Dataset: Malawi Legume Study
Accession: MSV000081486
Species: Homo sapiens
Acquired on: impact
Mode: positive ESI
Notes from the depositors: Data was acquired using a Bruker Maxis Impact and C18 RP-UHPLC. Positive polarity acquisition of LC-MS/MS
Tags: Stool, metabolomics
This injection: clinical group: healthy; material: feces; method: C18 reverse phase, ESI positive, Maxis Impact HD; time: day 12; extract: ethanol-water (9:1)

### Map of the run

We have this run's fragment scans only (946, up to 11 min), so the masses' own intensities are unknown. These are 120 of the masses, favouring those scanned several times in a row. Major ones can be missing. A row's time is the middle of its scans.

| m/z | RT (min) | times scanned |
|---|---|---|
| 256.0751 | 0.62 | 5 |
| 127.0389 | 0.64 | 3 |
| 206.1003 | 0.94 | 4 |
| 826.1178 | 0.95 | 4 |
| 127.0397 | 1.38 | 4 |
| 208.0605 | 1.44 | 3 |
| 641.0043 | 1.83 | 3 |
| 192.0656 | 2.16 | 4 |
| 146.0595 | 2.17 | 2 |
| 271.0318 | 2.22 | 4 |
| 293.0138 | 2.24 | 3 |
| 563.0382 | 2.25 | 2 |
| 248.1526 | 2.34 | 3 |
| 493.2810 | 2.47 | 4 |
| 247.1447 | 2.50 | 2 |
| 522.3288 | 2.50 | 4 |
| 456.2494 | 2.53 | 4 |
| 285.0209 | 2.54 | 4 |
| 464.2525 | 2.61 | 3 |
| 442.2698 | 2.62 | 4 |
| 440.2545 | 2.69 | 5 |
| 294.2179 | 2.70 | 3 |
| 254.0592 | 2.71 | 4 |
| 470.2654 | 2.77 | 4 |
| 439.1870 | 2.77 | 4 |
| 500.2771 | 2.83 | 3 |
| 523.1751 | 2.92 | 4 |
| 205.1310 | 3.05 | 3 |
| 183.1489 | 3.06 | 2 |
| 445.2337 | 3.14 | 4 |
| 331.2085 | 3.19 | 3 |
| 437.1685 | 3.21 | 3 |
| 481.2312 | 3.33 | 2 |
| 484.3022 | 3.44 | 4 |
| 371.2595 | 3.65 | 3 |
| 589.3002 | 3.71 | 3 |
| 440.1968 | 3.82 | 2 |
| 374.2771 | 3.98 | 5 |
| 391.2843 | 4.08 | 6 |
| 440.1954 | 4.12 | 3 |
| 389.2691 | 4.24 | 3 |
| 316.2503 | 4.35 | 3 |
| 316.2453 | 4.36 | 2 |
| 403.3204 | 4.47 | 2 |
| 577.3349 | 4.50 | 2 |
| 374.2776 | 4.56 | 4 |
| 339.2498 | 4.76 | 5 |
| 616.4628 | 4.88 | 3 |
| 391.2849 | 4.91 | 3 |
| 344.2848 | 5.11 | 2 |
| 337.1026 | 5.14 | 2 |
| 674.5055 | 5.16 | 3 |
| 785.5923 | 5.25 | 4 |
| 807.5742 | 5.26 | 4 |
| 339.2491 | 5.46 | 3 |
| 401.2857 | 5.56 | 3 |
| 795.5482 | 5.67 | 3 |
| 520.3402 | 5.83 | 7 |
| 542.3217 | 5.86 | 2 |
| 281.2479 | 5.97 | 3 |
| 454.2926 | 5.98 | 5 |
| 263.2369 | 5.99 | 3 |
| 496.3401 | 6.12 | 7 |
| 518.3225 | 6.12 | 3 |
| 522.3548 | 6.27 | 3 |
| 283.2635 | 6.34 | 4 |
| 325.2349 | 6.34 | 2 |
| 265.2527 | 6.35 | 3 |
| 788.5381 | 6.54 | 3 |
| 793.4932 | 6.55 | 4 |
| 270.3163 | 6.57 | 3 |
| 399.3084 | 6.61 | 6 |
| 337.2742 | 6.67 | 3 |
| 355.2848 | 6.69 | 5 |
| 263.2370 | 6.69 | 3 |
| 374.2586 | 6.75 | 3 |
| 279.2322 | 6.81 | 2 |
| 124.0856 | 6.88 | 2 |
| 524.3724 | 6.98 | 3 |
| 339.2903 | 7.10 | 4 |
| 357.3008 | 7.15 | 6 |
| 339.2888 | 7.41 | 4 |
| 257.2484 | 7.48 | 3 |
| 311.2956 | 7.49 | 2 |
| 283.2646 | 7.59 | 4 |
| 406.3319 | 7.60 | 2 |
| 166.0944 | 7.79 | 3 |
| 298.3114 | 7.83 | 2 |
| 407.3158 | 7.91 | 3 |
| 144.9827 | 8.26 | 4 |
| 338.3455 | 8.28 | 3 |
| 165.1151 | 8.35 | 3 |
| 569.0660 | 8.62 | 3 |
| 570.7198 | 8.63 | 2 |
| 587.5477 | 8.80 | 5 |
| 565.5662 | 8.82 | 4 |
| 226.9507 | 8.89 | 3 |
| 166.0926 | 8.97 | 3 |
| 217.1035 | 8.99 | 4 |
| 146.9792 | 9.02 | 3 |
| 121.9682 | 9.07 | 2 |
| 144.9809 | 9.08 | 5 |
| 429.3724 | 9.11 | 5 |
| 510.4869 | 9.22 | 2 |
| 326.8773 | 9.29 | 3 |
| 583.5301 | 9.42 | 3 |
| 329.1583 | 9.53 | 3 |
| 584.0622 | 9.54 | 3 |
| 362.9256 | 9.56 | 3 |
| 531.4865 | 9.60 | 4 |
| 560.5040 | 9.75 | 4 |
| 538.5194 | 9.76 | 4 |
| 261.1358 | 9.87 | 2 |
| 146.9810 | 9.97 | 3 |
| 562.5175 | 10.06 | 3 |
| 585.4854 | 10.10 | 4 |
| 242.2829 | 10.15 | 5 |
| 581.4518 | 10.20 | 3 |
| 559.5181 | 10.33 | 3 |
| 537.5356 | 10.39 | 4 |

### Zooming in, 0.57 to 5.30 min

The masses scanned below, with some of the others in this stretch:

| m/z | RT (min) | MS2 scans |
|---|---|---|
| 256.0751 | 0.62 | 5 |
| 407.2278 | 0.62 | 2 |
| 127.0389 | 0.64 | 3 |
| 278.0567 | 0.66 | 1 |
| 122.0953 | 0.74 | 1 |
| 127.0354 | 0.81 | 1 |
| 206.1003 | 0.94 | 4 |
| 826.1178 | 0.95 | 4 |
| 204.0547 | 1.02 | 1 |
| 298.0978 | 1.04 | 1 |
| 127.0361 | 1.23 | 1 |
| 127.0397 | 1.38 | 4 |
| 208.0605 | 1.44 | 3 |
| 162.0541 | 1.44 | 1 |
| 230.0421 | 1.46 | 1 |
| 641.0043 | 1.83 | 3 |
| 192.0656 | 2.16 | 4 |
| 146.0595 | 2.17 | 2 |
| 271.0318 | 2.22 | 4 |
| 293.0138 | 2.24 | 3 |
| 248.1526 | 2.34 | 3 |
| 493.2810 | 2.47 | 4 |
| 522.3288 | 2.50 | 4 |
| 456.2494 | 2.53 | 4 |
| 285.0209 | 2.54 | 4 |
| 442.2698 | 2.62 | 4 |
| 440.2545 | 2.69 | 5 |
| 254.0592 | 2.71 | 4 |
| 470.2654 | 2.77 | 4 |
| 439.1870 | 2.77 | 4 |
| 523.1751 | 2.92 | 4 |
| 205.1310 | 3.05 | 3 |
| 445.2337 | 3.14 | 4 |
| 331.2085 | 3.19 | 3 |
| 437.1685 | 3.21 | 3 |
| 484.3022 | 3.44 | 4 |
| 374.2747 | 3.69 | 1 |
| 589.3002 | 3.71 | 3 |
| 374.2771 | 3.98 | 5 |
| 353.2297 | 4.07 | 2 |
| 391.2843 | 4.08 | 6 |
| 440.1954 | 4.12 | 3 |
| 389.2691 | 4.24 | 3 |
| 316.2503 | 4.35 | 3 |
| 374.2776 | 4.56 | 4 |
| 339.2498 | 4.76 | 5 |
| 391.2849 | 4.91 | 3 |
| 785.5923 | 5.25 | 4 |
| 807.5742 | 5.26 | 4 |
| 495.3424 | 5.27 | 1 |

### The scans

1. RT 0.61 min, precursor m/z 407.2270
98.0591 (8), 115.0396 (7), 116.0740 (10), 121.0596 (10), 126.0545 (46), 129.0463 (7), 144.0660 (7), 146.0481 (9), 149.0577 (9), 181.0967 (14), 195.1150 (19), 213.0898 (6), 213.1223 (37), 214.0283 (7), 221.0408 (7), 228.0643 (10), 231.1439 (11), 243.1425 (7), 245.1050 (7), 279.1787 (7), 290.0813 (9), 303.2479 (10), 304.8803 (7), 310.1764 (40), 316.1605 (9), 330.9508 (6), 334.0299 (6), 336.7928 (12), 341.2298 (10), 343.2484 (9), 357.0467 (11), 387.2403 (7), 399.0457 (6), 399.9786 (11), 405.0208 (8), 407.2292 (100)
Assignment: C20H31N4O5+; most likely C20H30N4O5 as [M+H]+. No structure assigned. This scan alone may not settle the call.
Candidates for C20H30N4O5 [M+H]+, with the chance of each: 0.09 O=C(OC(=O)C1CCCN1C(=O)C1CCCN1)C1CCCN1C(=O)C1CCCN1; 0.07 O=C(O)C1CCCN1C(=O)C1CCCN1C(=O)C1CCCN1C(=O)C1CCCN1 (in silico); 0.84 other
Peaks: 98.0591 = C5H8NO+; 115.0396 = C5H7O3+; 126.0545 = C6H8NO2+; 144.0660 = C6H10NO3+; 146.0481 = C8H6N2O+•; 149.0577 = C7H7N3O+•; 181.0967 = C9H13N2O2+; 213.0898 = C14H13O2+; 213.1223 = C10H17N2O3+; 231.1439 = C9H19N4O3+; 245.1050 = C14H15NO3+•; 310.1764 = C15H24N3O4+; 407.2292 = C20H31N4O5+ precursor

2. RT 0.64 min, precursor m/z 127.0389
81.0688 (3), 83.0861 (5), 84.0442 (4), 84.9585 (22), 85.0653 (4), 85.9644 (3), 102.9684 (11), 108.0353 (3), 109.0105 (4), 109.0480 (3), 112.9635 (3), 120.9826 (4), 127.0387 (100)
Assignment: The ion is C6H7O3+. This scan alone may not settle the call.

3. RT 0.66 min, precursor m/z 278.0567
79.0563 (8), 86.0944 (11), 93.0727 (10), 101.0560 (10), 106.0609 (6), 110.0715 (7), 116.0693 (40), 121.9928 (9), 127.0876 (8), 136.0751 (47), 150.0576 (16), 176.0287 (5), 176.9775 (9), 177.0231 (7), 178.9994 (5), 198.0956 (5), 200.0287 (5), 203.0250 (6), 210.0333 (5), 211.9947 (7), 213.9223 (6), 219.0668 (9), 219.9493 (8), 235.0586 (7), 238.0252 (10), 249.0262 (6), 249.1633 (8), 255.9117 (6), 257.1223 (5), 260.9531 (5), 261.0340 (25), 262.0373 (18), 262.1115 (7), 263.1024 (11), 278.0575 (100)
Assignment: Best ion formula, uncertain: C10H13N3NaO3S+. Another ion of the same compound would help confirm this.

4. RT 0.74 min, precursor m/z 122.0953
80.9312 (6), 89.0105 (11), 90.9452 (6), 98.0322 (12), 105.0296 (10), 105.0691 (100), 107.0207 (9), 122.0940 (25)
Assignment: Mass differences fit NH3 to 105.0691. By mass alone: 105.0691 C8H9+.

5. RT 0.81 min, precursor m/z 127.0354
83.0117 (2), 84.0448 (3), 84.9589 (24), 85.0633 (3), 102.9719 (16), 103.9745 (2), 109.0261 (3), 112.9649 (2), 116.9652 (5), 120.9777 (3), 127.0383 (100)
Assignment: Likely inorganic or metal-containing ion. This scan alone may not settle the call.

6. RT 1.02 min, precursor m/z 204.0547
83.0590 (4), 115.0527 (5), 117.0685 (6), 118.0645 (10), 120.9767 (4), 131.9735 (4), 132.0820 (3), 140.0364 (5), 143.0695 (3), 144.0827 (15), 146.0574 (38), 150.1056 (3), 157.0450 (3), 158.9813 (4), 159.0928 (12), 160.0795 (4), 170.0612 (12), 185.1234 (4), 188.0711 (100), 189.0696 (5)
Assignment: Likely calcium adduct ion: CaC6H14NO4+.

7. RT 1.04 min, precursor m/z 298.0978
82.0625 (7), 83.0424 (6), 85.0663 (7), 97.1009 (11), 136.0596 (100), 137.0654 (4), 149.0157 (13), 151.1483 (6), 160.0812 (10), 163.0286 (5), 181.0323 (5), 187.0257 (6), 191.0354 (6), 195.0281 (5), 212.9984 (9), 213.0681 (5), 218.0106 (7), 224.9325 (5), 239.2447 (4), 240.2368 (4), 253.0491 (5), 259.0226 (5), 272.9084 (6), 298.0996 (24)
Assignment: Tentatively 5'-methylthioadenosine, CSCC1OC(n2cnc3c(N)ncnc32)C(O)C1O (C11H15N5O3S, [M+H]+). This scan alone may not settle the call.
Candidates for C11H15N5O3S [M+H]+, with the chance of each: 0.52 5'-methylthioadenosine, CSCC1OC(n2cnc3c(N)ncnc32)C(O)C1O; 0.04 CSC1C(O)C(CO)OC1n1cnc2c(N)ncnc21; 0.44 other
Peaks: 97.1009 = C7H13+; 149.0157 = C7H5N2S+; 213.0681 = C9H13N2O2S+; 298.0996 = C11H16N5O3S+ precursor

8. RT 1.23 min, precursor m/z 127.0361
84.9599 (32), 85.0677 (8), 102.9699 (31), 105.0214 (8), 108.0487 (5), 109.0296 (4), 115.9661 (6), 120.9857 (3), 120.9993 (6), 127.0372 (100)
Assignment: Likely inorganic or metal-containing ion. This scan alone may not settle the call.

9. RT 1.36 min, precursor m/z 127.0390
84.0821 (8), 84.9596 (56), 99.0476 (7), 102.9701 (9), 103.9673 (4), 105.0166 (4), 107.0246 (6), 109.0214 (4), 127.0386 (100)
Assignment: Likely inorganic or metal-containing ion.

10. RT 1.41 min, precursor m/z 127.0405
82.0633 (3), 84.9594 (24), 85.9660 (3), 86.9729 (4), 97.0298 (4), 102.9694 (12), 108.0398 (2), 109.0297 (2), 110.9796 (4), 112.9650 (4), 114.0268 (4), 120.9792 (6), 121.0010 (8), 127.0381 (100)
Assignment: Likely inorganic or metal-containing ion. This scan alone may not settle the call.

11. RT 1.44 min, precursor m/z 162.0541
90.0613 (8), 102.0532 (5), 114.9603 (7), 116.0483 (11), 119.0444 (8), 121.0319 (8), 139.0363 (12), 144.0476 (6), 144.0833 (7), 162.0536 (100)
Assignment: Best ion formula, uncertain: C9H8NO2+. This scan alone may not settle the call.

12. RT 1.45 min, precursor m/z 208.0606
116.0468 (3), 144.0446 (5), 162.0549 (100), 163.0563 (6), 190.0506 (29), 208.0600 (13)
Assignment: C10H10NO4+; most likely C10H9NO4 as [M+H]+. No structure assigned. This scan alone may not settle the call.
Candidates for C10H9NO4 [M+H]+, with the chance of each: 0.15 2-(6-hydroxy-2-oxo-1,3-dihydroindol-3-yl)acetic acid, O=C(O)CC1C(=O)Nc2cc(O)ccc21; 0.06 2-(5-hydroxy-2-oxo-1,3-dihydroindol-3-yl)acetic acid, O=C(O)CC1C(=O)Nc2ccc(O)cc21 (in silico); 0.79 other
Peaks: 144.0446 = C9H6NO+; 162.0549 = C9H8NO2+; 190.0506 = C10H8NO3+; 208.0600 = C10H10NO4+ precursor

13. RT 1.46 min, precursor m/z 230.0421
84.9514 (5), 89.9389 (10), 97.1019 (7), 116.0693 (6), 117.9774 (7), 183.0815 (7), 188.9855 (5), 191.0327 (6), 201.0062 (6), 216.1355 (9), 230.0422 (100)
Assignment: Appears at about the same time as scan 12, and the two masses fit one molecule, C10H9NO4, as [M+H]+ there and [M+Na]+ here. That would make the ion C10H9NNaO4+.

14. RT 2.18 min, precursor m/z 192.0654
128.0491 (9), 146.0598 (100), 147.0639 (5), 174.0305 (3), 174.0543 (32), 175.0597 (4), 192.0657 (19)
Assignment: [M+H]+ of C10H9NO3, probably (2-oxo-2,3-dihydro-1H-indol-3-yl)acetic acid, O=C(O)CC1C(O)=Nc2ccccc21.
Candidates for C10H9NO3 [M+H]+, with the chance of each: 0.78 (2-oxo-2,3-dihydro-1H-indol-3-yl)acetic acid, O=C(O)CC1C(O)=Nc2ccccc21; 0.03 4-hydroxy-1,2-dihydroquinoline-2-carboxylic acid, O=C(O)C1C=C(O)c2ccccc2N1; 0.19 other
Peaks: 128.0491 = C9H6N+; 146.0598 = C9H8NO+; 174.0543 = C10H8NO2+; 192.0657 = C10H10NO3+ precursor

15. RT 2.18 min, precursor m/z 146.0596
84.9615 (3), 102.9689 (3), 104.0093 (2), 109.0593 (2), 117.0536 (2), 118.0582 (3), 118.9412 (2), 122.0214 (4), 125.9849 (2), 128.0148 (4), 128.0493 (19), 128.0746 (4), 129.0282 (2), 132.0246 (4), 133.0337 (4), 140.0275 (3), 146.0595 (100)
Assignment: The ion is C9H8NO+. This scan alone may not settle the call.

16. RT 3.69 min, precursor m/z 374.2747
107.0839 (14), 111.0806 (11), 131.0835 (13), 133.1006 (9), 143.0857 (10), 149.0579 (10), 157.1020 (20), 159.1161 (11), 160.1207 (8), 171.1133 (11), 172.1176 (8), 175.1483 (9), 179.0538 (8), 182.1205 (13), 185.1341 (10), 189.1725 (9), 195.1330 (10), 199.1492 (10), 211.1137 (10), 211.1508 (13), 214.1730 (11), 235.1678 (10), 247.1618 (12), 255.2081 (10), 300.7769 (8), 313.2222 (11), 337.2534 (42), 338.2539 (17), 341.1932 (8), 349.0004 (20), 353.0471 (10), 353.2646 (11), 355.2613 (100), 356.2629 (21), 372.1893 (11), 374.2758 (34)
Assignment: By mass alone: 159.1161 C12H15+, 143.0857 C11H11+, 133.1006 C10H13+, 111.0806 C7H11O+.

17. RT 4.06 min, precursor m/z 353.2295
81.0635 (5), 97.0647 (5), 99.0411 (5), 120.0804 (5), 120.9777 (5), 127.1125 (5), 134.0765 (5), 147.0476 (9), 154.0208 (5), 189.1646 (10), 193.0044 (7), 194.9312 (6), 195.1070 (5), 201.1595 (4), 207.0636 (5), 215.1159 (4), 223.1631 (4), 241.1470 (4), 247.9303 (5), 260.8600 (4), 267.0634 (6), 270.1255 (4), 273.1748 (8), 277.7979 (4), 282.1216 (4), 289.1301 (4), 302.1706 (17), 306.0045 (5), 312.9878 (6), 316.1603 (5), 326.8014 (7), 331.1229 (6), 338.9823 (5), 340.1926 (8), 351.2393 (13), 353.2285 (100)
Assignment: By mass alone: 120.0804 C8H10N+, 97.0647 C6H9O+.

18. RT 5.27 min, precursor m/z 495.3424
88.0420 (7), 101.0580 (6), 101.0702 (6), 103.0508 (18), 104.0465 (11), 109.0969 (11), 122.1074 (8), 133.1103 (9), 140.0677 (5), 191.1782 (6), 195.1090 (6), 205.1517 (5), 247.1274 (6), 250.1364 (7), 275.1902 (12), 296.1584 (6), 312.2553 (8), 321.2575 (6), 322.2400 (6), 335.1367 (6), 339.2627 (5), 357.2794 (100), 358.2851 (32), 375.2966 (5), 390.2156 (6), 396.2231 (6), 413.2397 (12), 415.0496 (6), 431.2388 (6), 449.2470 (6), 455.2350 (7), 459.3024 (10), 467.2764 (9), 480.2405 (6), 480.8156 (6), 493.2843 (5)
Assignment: Best ion formula, uncertain: C30H48NaO4+. This scan alone may not settle the call.
Peaks: 191.1782 = C14H23+; 321.2575 = C24H33+; 357.2794 = C24H37O2+

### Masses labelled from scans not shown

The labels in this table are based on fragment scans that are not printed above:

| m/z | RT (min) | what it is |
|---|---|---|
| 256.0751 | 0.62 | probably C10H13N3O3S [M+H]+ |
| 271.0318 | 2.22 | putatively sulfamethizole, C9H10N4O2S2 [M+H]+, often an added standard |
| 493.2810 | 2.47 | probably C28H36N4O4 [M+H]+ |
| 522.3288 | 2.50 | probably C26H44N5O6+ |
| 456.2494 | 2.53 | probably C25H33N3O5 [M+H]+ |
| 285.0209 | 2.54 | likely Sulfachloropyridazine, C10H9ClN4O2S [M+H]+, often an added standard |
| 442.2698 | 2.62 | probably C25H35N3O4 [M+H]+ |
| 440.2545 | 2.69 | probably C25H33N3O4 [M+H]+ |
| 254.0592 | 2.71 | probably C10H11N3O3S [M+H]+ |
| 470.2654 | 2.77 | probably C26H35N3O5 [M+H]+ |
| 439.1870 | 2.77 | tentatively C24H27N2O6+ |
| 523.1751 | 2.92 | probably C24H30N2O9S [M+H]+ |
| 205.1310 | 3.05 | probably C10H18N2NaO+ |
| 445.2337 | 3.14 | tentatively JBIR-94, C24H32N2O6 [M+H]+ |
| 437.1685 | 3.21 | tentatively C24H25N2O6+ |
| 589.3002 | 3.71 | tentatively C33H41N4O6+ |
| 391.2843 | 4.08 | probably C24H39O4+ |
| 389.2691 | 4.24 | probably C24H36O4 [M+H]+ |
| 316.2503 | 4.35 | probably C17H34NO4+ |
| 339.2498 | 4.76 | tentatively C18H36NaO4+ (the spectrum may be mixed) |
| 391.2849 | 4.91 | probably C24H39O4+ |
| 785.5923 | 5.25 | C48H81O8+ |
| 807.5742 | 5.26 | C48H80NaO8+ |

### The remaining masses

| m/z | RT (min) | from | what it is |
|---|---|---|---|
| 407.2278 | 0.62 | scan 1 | probably C20H30N4O5 [M+H]+ |
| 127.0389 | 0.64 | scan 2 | probably C6H7O3+ |
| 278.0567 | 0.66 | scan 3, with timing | probably [M+Na]+ of the molecule that gives 256.0751 (C10H13N3O3S) |
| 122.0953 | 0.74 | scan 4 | no label |
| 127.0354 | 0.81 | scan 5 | probably an inorganic or metal-containing ion |
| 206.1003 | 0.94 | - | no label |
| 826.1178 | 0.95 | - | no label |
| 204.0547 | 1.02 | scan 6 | probably a calcium adduct ion |
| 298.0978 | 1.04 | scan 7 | tentatively 5'-methylthioadenosine, C11H15N5O3S [M+H]+ |
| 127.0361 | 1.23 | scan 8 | probably an inorganic or metal-containing ion |
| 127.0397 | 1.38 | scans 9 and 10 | probably an inorganic or metal-containing ion |
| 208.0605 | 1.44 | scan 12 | probably C10H9NO4 [M+H]+ |
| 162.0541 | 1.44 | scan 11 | tentatively C9H8NO2+ |
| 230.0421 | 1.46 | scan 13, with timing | probably [M+Na]+ of the molecule that gives 208.0605 (C10H9NO4) |
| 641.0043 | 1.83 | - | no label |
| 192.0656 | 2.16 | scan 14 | likely (2-oxo-2,3-dihydro-1H-indol-3-yl)acetic acid, C10H9NO3 [M+H]+ |
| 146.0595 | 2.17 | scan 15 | probably C9H8NO+ |
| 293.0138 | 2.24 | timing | probably [M+Na]+ of the molecule that gives 271.0318 (putatively sulfamethizole), often an added standard |
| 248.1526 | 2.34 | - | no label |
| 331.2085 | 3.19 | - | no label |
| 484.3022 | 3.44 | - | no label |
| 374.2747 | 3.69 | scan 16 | no label |
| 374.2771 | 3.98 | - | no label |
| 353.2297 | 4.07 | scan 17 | no label |
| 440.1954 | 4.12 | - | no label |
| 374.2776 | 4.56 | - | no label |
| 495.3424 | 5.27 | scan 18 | tentatively C30H48NaO4+ |

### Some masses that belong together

- At 0.62 min, 2 masses probably come from one molecule, C10H13N3O3S: 256.0751 [M+H]+ and 278.0567 [M+Na]+.
- At 1.44 min, 2 masses probably come from one molecule, C10H9NO4: 208.0605 [M+H]+ and 230.0421 [M+Na]+.
- At 2.22 min, 2 masses probably come from one molecule, putatively sulfamethizole (C9H10N4O2S2), often an added standard: 271.0318 [M+H]+ and 293.0138 [M+Na]+.